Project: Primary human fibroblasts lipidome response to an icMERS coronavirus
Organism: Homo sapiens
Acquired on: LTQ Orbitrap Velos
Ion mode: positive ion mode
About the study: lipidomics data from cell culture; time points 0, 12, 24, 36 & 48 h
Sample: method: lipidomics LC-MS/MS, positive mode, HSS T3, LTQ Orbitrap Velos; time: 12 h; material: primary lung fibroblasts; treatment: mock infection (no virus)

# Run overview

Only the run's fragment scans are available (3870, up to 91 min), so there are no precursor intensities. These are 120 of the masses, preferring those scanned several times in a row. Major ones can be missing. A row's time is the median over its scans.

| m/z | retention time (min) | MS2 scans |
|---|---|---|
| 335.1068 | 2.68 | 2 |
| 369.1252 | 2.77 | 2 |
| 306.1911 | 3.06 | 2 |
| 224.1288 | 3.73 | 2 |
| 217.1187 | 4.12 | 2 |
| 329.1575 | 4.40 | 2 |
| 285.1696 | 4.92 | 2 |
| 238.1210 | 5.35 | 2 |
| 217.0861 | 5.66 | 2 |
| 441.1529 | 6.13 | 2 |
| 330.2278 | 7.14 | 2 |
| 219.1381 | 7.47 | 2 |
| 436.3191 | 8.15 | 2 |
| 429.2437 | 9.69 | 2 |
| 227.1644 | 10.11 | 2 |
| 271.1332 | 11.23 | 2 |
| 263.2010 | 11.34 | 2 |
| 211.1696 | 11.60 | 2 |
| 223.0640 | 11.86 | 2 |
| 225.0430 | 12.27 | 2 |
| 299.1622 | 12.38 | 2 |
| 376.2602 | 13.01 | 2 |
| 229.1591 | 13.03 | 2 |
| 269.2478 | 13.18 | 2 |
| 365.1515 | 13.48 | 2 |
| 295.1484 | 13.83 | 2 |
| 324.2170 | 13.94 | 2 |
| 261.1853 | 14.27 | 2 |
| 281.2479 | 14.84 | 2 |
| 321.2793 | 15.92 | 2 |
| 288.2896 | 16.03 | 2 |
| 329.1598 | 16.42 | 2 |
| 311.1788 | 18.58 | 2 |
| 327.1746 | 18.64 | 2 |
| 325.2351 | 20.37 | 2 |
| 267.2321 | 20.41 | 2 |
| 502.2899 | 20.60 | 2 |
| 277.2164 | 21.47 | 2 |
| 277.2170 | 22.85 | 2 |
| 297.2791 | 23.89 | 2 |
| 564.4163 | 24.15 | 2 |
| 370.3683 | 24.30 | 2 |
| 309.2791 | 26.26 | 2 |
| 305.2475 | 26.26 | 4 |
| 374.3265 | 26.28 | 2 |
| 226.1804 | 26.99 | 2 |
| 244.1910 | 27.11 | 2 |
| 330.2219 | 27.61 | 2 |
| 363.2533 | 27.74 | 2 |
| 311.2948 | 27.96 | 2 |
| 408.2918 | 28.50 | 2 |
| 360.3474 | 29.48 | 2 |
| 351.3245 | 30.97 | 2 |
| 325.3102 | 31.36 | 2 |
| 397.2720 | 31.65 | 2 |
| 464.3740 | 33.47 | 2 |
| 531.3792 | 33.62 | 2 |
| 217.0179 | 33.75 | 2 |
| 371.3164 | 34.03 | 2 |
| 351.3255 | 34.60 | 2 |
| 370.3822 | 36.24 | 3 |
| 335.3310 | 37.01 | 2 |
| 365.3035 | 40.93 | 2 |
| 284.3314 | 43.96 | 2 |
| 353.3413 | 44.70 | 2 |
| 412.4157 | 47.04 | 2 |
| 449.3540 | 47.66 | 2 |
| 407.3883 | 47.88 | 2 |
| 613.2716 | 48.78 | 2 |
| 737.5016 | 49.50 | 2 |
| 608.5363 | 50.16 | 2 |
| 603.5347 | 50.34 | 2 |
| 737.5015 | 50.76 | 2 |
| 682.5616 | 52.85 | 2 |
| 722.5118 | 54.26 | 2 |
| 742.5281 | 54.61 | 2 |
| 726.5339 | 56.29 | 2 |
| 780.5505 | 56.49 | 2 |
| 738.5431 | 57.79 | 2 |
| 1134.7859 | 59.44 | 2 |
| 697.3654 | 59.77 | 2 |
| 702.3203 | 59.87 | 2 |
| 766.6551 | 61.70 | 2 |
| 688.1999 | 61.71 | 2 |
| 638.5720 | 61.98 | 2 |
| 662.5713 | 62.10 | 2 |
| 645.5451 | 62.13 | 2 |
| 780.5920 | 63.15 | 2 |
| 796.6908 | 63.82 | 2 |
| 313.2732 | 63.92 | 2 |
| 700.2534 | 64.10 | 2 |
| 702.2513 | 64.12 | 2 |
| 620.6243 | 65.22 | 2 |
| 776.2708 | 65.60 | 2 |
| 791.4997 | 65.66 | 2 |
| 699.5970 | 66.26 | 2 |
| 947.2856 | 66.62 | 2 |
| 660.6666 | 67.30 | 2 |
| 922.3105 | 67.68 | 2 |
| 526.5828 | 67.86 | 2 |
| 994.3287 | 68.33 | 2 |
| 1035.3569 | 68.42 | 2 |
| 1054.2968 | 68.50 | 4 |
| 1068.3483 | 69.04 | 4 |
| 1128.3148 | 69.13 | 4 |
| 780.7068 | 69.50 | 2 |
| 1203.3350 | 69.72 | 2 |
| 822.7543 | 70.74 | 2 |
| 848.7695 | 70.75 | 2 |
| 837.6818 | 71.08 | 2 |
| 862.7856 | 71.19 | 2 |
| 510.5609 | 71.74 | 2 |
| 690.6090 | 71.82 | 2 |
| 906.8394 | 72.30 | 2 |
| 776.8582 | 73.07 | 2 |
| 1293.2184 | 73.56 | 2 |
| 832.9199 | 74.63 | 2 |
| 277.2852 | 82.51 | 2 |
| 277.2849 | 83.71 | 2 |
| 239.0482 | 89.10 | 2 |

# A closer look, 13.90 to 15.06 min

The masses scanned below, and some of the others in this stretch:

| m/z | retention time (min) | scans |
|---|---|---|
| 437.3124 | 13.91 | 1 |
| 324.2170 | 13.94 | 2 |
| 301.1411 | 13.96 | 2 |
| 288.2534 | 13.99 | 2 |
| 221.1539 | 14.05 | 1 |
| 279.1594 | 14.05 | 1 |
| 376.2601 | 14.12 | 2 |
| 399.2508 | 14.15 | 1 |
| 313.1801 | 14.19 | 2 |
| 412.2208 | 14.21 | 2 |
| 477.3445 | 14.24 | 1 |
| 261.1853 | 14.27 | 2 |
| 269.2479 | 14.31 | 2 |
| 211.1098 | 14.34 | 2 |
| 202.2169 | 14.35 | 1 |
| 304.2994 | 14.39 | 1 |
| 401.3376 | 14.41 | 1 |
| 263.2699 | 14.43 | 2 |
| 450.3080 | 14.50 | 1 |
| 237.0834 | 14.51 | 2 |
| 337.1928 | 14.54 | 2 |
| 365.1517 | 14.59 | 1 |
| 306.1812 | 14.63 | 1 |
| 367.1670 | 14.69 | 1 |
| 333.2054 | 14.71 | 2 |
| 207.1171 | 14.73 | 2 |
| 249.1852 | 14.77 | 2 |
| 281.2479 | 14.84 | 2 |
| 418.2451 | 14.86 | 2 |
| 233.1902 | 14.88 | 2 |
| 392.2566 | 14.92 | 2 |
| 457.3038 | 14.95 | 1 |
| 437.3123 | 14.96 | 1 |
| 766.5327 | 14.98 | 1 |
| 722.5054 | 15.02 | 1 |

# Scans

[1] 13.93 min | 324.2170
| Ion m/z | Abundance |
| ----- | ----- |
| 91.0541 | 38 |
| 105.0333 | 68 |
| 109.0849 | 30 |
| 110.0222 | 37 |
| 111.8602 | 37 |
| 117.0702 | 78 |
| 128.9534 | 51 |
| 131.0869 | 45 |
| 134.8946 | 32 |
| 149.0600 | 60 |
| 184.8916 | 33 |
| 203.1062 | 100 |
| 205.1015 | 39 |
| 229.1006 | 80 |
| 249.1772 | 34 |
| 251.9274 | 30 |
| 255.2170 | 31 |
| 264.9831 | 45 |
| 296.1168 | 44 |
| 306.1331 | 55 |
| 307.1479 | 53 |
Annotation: Tentative composition C18H30NO4+.

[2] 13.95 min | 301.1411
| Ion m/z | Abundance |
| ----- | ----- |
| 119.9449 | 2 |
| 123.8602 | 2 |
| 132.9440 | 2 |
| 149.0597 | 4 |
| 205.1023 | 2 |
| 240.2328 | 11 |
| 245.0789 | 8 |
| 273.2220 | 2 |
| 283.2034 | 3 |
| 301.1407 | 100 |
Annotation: The ion is C16H22NaO4+. This scan alone may not settle the call.

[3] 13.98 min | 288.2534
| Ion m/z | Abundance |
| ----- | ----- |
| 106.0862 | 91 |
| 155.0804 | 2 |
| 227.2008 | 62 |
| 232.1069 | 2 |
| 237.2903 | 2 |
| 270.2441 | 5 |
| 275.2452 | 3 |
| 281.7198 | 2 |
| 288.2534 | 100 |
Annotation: Likely Lauryl diethanolamide, CCCCCCCCCCCC(=O)N(CCO)CCO or a close isomer (C16H33NO3, [M+H]+). Confidence 0.83. Likely class: Fatty Acyls.
Peaks: 288.2534 C16H34NO3+ precursor | 270.2441 C16H32NO2+ (loss of H2O) | 227.2008 C14H27O2+ (loss of C2H7NO) | 106.0862 C4H12NO2+
Chance of each structure for C16H33NO3 [M+H]+: 43% Lauryl diethanolamide, CCCCCCCCCCCC(=O)N(CCO)CCO | 57% not listed

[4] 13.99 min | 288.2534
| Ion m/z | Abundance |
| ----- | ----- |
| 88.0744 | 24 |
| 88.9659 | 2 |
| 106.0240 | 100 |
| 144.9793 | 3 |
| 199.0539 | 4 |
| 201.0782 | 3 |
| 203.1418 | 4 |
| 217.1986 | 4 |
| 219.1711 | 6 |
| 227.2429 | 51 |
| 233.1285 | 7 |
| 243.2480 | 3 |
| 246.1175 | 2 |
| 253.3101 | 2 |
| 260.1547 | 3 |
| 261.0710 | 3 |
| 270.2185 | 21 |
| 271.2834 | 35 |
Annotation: Tentative composition C16H34NO3+. Some main peaks are unassigned, so the spectrum may be mixed.

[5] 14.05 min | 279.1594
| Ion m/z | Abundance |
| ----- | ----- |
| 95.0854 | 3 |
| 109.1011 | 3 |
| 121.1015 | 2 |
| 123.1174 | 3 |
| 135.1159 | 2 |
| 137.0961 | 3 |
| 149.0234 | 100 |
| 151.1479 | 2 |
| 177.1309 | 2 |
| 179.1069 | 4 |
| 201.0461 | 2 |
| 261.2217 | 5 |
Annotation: [M+H]+ of C16H22O4. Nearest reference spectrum Dibutyl phthalate, CCCCOC(=O)c1ccccc1C(=O)OCCCC; the fit is partial, so an isomer is as likely.
Peaks: 149.0234 C8H5O3+ | 137.0961 C9H13O+ | 135.1159 C10H15+ | 123.1174 C9H15+ | 121.1015 C9H13+ | 109.1011 C8H13+ | 95.0854 C7H11+

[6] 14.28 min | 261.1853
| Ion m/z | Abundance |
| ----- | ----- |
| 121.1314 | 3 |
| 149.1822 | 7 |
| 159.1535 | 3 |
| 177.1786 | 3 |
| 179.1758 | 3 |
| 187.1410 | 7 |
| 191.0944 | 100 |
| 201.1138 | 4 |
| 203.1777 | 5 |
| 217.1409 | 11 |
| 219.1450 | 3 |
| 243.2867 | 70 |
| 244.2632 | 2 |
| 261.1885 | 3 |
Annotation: The ion is C17H25O2+. This scan alone may not settle the call. Some main peaks are unassigned, so the spectrum may be mixed.

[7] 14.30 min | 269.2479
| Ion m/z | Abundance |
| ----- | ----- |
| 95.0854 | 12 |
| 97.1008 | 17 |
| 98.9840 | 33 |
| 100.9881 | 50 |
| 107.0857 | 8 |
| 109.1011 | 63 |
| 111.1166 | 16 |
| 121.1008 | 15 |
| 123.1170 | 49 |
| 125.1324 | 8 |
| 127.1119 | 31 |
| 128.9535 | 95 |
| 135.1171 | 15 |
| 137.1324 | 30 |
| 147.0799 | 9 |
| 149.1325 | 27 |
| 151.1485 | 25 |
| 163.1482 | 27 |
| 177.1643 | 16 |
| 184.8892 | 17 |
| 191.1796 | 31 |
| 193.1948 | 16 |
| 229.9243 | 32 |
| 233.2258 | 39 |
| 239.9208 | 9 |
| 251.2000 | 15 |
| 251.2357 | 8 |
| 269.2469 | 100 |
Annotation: Ion C17H33O2+, likely [M+H]+ of C17H32O2; structure open. Confidence 0.80.
Peaks: 269.2469 C17H33O2+ precursor | 251.2357 C17H31O+ (loss of H2O) | 233.2258 C17H29+ (loss of 2 H2O) | 193.1948 C14H25+ (loss of C3H8O2) | 191.1796 C14H23+ | 151.1485 C11H19+ | 137.1324 C10H17+ | 135.1171 C10H15+ | 127.1119 C8H15O+ | 125.1324 C9H17+ | 123.1170 C9H15+ | 121.1008 C9H13+ | 111.1166 C8H15+ | 109.1011 C8H13+ | 107.0857 C8H11+ | 97.1008 C7H13+ | 95.0854 C7H11+

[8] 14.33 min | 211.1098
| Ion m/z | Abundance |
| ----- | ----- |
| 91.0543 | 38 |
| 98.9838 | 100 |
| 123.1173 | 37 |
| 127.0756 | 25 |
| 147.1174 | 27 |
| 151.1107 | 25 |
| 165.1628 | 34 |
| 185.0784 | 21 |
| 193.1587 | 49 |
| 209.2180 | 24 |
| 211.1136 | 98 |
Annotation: Ion C8H20O4P+, likely [M+H]+ of C8H19O4P; structure open.

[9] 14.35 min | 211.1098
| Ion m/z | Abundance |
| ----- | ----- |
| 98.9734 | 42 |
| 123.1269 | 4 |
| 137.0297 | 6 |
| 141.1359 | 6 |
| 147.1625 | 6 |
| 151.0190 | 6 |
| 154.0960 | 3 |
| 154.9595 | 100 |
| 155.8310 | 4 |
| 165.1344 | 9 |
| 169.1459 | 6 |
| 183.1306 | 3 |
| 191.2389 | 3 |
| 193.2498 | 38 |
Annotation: Tentative composition C8H20O4P+. This scan alone may not settle the call. Some main peaks are unassigned, so the spectrum may be mixed.

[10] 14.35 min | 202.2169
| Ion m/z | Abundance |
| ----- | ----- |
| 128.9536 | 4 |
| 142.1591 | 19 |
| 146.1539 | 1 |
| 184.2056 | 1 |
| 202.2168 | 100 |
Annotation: Ion C12H28NO+, likely [M+H]+ of C12H27NO; structure open. Confidence 0.87.
Peaks: 202.2168 C12H28NO+ precursor | 184.2056 C12H26N+ (loss of H2O) | 142.1591 C9H20N+ (loss of C3H8O)

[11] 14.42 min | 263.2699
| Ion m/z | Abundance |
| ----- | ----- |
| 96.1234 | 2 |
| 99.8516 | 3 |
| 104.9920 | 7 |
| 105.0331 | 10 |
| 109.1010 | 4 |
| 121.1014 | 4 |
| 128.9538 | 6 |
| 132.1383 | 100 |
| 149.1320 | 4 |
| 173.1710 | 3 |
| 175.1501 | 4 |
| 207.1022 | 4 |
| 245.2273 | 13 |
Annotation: Tentative composition C14H35N2O2+. Confidence 0.74.
Peaks: 132.1383 C7H18NO+

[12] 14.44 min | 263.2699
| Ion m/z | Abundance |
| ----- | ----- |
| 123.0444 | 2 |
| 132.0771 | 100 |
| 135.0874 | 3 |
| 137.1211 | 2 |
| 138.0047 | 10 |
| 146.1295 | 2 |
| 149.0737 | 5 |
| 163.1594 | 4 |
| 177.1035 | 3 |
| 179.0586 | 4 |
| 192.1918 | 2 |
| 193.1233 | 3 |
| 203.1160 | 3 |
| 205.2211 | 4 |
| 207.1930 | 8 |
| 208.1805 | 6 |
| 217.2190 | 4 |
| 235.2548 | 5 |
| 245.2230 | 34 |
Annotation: Tentative composition C14H35N2O2+. This scan alone may not settle the call. Some main peaks are unassigned, so the spectrum may be mixed.

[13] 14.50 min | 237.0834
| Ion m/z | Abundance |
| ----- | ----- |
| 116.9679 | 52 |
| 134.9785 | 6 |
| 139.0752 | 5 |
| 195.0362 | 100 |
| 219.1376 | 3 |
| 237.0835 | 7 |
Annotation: Likely inorganic or metal-containing ion. Confidence 0.93.

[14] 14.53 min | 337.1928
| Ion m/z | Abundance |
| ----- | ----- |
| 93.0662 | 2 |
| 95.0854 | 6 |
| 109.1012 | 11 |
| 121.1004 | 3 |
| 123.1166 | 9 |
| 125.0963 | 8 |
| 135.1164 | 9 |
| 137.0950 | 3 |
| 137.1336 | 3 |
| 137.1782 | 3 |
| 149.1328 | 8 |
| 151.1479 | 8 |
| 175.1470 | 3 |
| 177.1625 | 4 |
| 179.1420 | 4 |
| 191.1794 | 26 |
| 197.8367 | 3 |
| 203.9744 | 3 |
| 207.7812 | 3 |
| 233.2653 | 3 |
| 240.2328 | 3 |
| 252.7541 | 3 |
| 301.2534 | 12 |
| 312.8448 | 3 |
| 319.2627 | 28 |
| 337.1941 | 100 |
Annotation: Small ions: 151.1479 C11H19+, 149.1328 C11H17+, 135.1164 C10H15+, 125.0963 C8H13O+, 123.1166 C9H15+, 121.1004 C9H13+, 109.1012 C8H13+, 95.0854 C7H11+.

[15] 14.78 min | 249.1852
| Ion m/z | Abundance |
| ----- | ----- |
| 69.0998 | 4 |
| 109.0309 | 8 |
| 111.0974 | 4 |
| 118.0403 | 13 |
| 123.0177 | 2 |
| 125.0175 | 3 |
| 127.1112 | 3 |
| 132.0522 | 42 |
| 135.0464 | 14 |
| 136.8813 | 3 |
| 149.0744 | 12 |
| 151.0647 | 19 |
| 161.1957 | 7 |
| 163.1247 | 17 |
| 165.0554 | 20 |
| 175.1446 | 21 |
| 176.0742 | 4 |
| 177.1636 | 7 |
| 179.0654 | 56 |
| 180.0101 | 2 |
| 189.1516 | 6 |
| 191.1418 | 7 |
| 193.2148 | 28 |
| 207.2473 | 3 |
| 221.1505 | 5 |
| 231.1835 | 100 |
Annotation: The ion is C16H25O2+. This scan alone may not settle the call. Some main peaks are unassigned, so the spectrum may be mixed.

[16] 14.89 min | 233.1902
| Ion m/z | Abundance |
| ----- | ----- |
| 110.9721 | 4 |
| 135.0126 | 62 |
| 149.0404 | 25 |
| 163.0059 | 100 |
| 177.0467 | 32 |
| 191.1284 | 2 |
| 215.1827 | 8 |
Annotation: The ion is C16H25O+. This scan alone may not settle the call. Some main peaks are unassigned, so the spectrum may be mixed.

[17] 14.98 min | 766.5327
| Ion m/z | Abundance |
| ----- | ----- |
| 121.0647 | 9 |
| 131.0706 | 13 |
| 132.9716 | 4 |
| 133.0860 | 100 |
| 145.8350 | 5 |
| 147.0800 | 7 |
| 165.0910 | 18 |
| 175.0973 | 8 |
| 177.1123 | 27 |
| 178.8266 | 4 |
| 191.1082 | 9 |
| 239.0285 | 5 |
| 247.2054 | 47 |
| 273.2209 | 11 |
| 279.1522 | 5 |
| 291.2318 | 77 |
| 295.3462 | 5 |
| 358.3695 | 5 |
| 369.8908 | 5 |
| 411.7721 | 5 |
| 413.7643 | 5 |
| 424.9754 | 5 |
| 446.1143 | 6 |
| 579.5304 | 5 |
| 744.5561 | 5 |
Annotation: Tentatively CCCCCCCCCc1ccc(OCCOCCOCCOCCOCCOCCOCCOCCOCCOCCOCCOCCO)cc1 or a related isomer (C39H72O13, [M+NH4]+). Confidence 0.52. Likely class: Phenol ethers.
Peaks: 358.3695 C22H48NO2+ | 291.2318 C19H31O2+ | 273.2209 C19H29O+ | 247.2054 C17H27O+ | 177.1123 C8H17O4+ | 175.0973 C8H15O4+ | 165.0910 C10H13O2+ | 147.0800 C10H11O+ | 133.0860 C6H13O3+ | 131.0706 C6H11O3+ | 121.0647 C8H9O+
Chance of each structure for C39H72O13 [M+NH4]+: 36% CCCCCCCCCc1ccc(OCCOCCOCCOCCOCCOCCOCCOCCOCCOCCOCCOCCO)cc1 | 4% CCC(C)CCC(CC)c1ccc(OCCOCCOCCOCCOCCOCCOCCOCCOCCOCCOCCOCCO)cc1 | 3% CCCCCCC(C)(C)c1ccc(OCCOCCOCCOCCOCCOCCOCCOCCOCCOCCOCCOCCO)cc1 | 57% not listed

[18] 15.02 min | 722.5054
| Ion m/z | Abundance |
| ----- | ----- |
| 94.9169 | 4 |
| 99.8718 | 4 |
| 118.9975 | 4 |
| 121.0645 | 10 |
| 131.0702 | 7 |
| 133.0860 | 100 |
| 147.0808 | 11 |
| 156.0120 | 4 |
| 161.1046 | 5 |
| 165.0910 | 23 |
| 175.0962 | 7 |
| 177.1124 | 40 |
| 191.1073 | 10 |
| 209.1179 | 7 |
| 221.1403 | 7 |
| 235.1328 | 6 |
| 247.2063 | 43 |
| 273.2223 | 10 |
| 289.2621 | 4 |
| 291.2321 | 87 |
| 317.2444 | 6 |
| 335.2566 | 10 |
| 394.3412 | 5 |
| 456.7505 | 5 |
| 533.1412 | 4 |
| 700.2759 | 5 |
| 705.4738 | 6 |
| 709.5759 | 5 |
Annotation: Tentatively CCCCCCCCCc1ccc(OCCOCCOCCOCCOCCOCCOCCOCCOCCOCCOCCO)cc1 or a related isomer (C37H68O12, [M+NH4]+). Confidence 0.52. Likely class: Phenol ethers.
Peaks: 335.2566 C21H35O3+ | 291.2321 C19H31O2+ | 273.2223 C19H29O+ | 247.2063 C17H27O+ | 235.1328 C14H19O3+ | 209.1179 C12H17O3+ | 191.1073 C12H15O2+ | 177.1124 C8H17O4+ | 175.0962 C8H15O4+ | 165.0910 C10H13O2+ | 147.0808 C10H11O+ | 133.0860 C6H13O3+ | 131.0702 C6H11O3+ | 121.0645 C8H9O+ | 118.9975 C3H3O5+
Chance of each structure for C37H68O12 [M+NH4]+: 39% CCCCCCCCCc1ccc(OCCOCCOCCOCCOCCOCCOCCOCCOCCOCCOCCO)cc1 | 5% CCCCCCC(C)(C)c1ccc(OCCOCCOCCOCCOCCOCCOCCOCCOCCOCCOCCO)cc1 | 5% CCC(C)CCC(CC)c1ccc(OCCOCCOCCOCCOCCOCCOCCOCCOCCOCCOCCO)cc1 | 4% CCCCCC(C)(CC)c1ccc(OCCOCCOCCOCCOCCOCCOCCOCCOCCOCCOCCO)cc1 | 47% not listed

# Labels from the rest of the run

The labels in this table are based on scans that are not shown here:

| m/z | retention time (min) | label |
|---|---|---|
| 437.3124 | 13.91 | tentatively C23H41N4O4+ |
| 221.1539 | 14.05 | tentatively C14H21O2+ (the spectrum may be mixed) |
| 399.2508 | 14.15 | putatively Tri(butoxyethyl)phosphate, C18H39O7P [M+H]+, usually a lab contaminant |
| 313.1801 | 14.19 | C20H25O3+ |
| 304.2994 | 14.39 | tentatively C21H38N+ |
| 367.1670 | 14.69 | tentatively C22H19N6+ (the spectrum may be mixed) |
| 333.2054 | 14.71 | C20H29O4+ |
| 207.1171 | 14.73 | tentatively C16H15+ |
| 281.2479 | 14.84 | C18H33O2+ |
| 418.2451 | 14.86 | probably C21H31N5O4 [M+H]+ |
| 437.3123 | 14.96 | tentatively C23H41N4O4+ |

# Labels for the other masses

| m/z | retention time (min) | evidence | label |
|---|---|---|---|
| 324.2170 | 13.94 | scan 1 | tentatively C18H30NO4+ |
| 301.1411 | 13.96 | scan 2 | probably C16H22NaO4+ |
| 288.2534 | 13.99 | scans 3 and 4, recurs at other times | likely Lauryl diethanolamide or an isomer, C16H33NO3 [M+H]+, usually a lab contaminant (perhaps background, or a peak's tail) |
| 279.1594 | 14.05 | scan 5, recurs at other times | tentatively Dibutyl phthalate or an isomer, C16H22O4 [M+H]+, usually a lab contaminant (perhaps background, or a peak's tail) |
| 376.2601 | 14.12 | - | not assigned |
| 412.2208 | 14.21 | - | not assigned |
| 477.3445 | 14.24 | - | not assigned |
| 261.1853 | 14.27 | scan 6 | probably C17H25O2+ (the spectrum may be mixed) |
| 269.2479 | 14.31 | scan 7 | probably C17H32O2 [M+H]+ |
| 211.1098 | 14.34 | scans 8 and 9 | probably C8H19O4P [M+H]+ |
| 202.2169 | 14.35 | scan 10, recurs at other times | probably C12H27NO [M+H]+ (perhaps background, or a peak's tail) |
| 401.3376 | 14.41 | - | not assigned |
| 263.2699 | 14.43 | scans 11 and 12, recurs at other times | tentatively C14H35N2O2+ (perhaps background, or a peak's tail) |
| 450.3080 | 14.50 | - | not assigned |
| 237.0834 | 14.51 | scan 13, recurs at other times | probably an inorganic or metal-containing ion (perhaps background, or a peak's tail) |
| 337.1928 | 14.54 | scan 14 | not assigned |
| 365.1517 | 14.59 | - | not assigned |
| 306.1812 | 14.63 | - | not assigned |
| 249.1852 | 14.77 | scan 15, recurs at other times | probably C16H25O2+ (the spectrum may be mixed) (perhaps background, or a peak's tail) |
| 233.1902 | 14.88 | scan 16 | probably C16H25O+ (the spectrum may be mixed) |
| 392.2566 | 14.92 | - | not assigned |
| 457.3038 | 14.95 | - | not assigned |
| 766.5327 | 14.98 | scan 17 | tentatively CCCCCCCCCc1ccc(OCCOCCOCCOCCOCCOCCOCCOCCOCCOCCOCCOCCO)cc1 or an isomer, C39H72O13 [M+NH4]+, usually a lab contaminant |
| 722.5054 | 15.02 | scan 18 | tentatively CCCCCCCCCc1ccc(OCCOCCOCCOCCOCCOCCOCCOCCOCCOCCOCCO)cc1 or an isomer, C37H68O12 [M+NH4]+, usually a lab contaminant |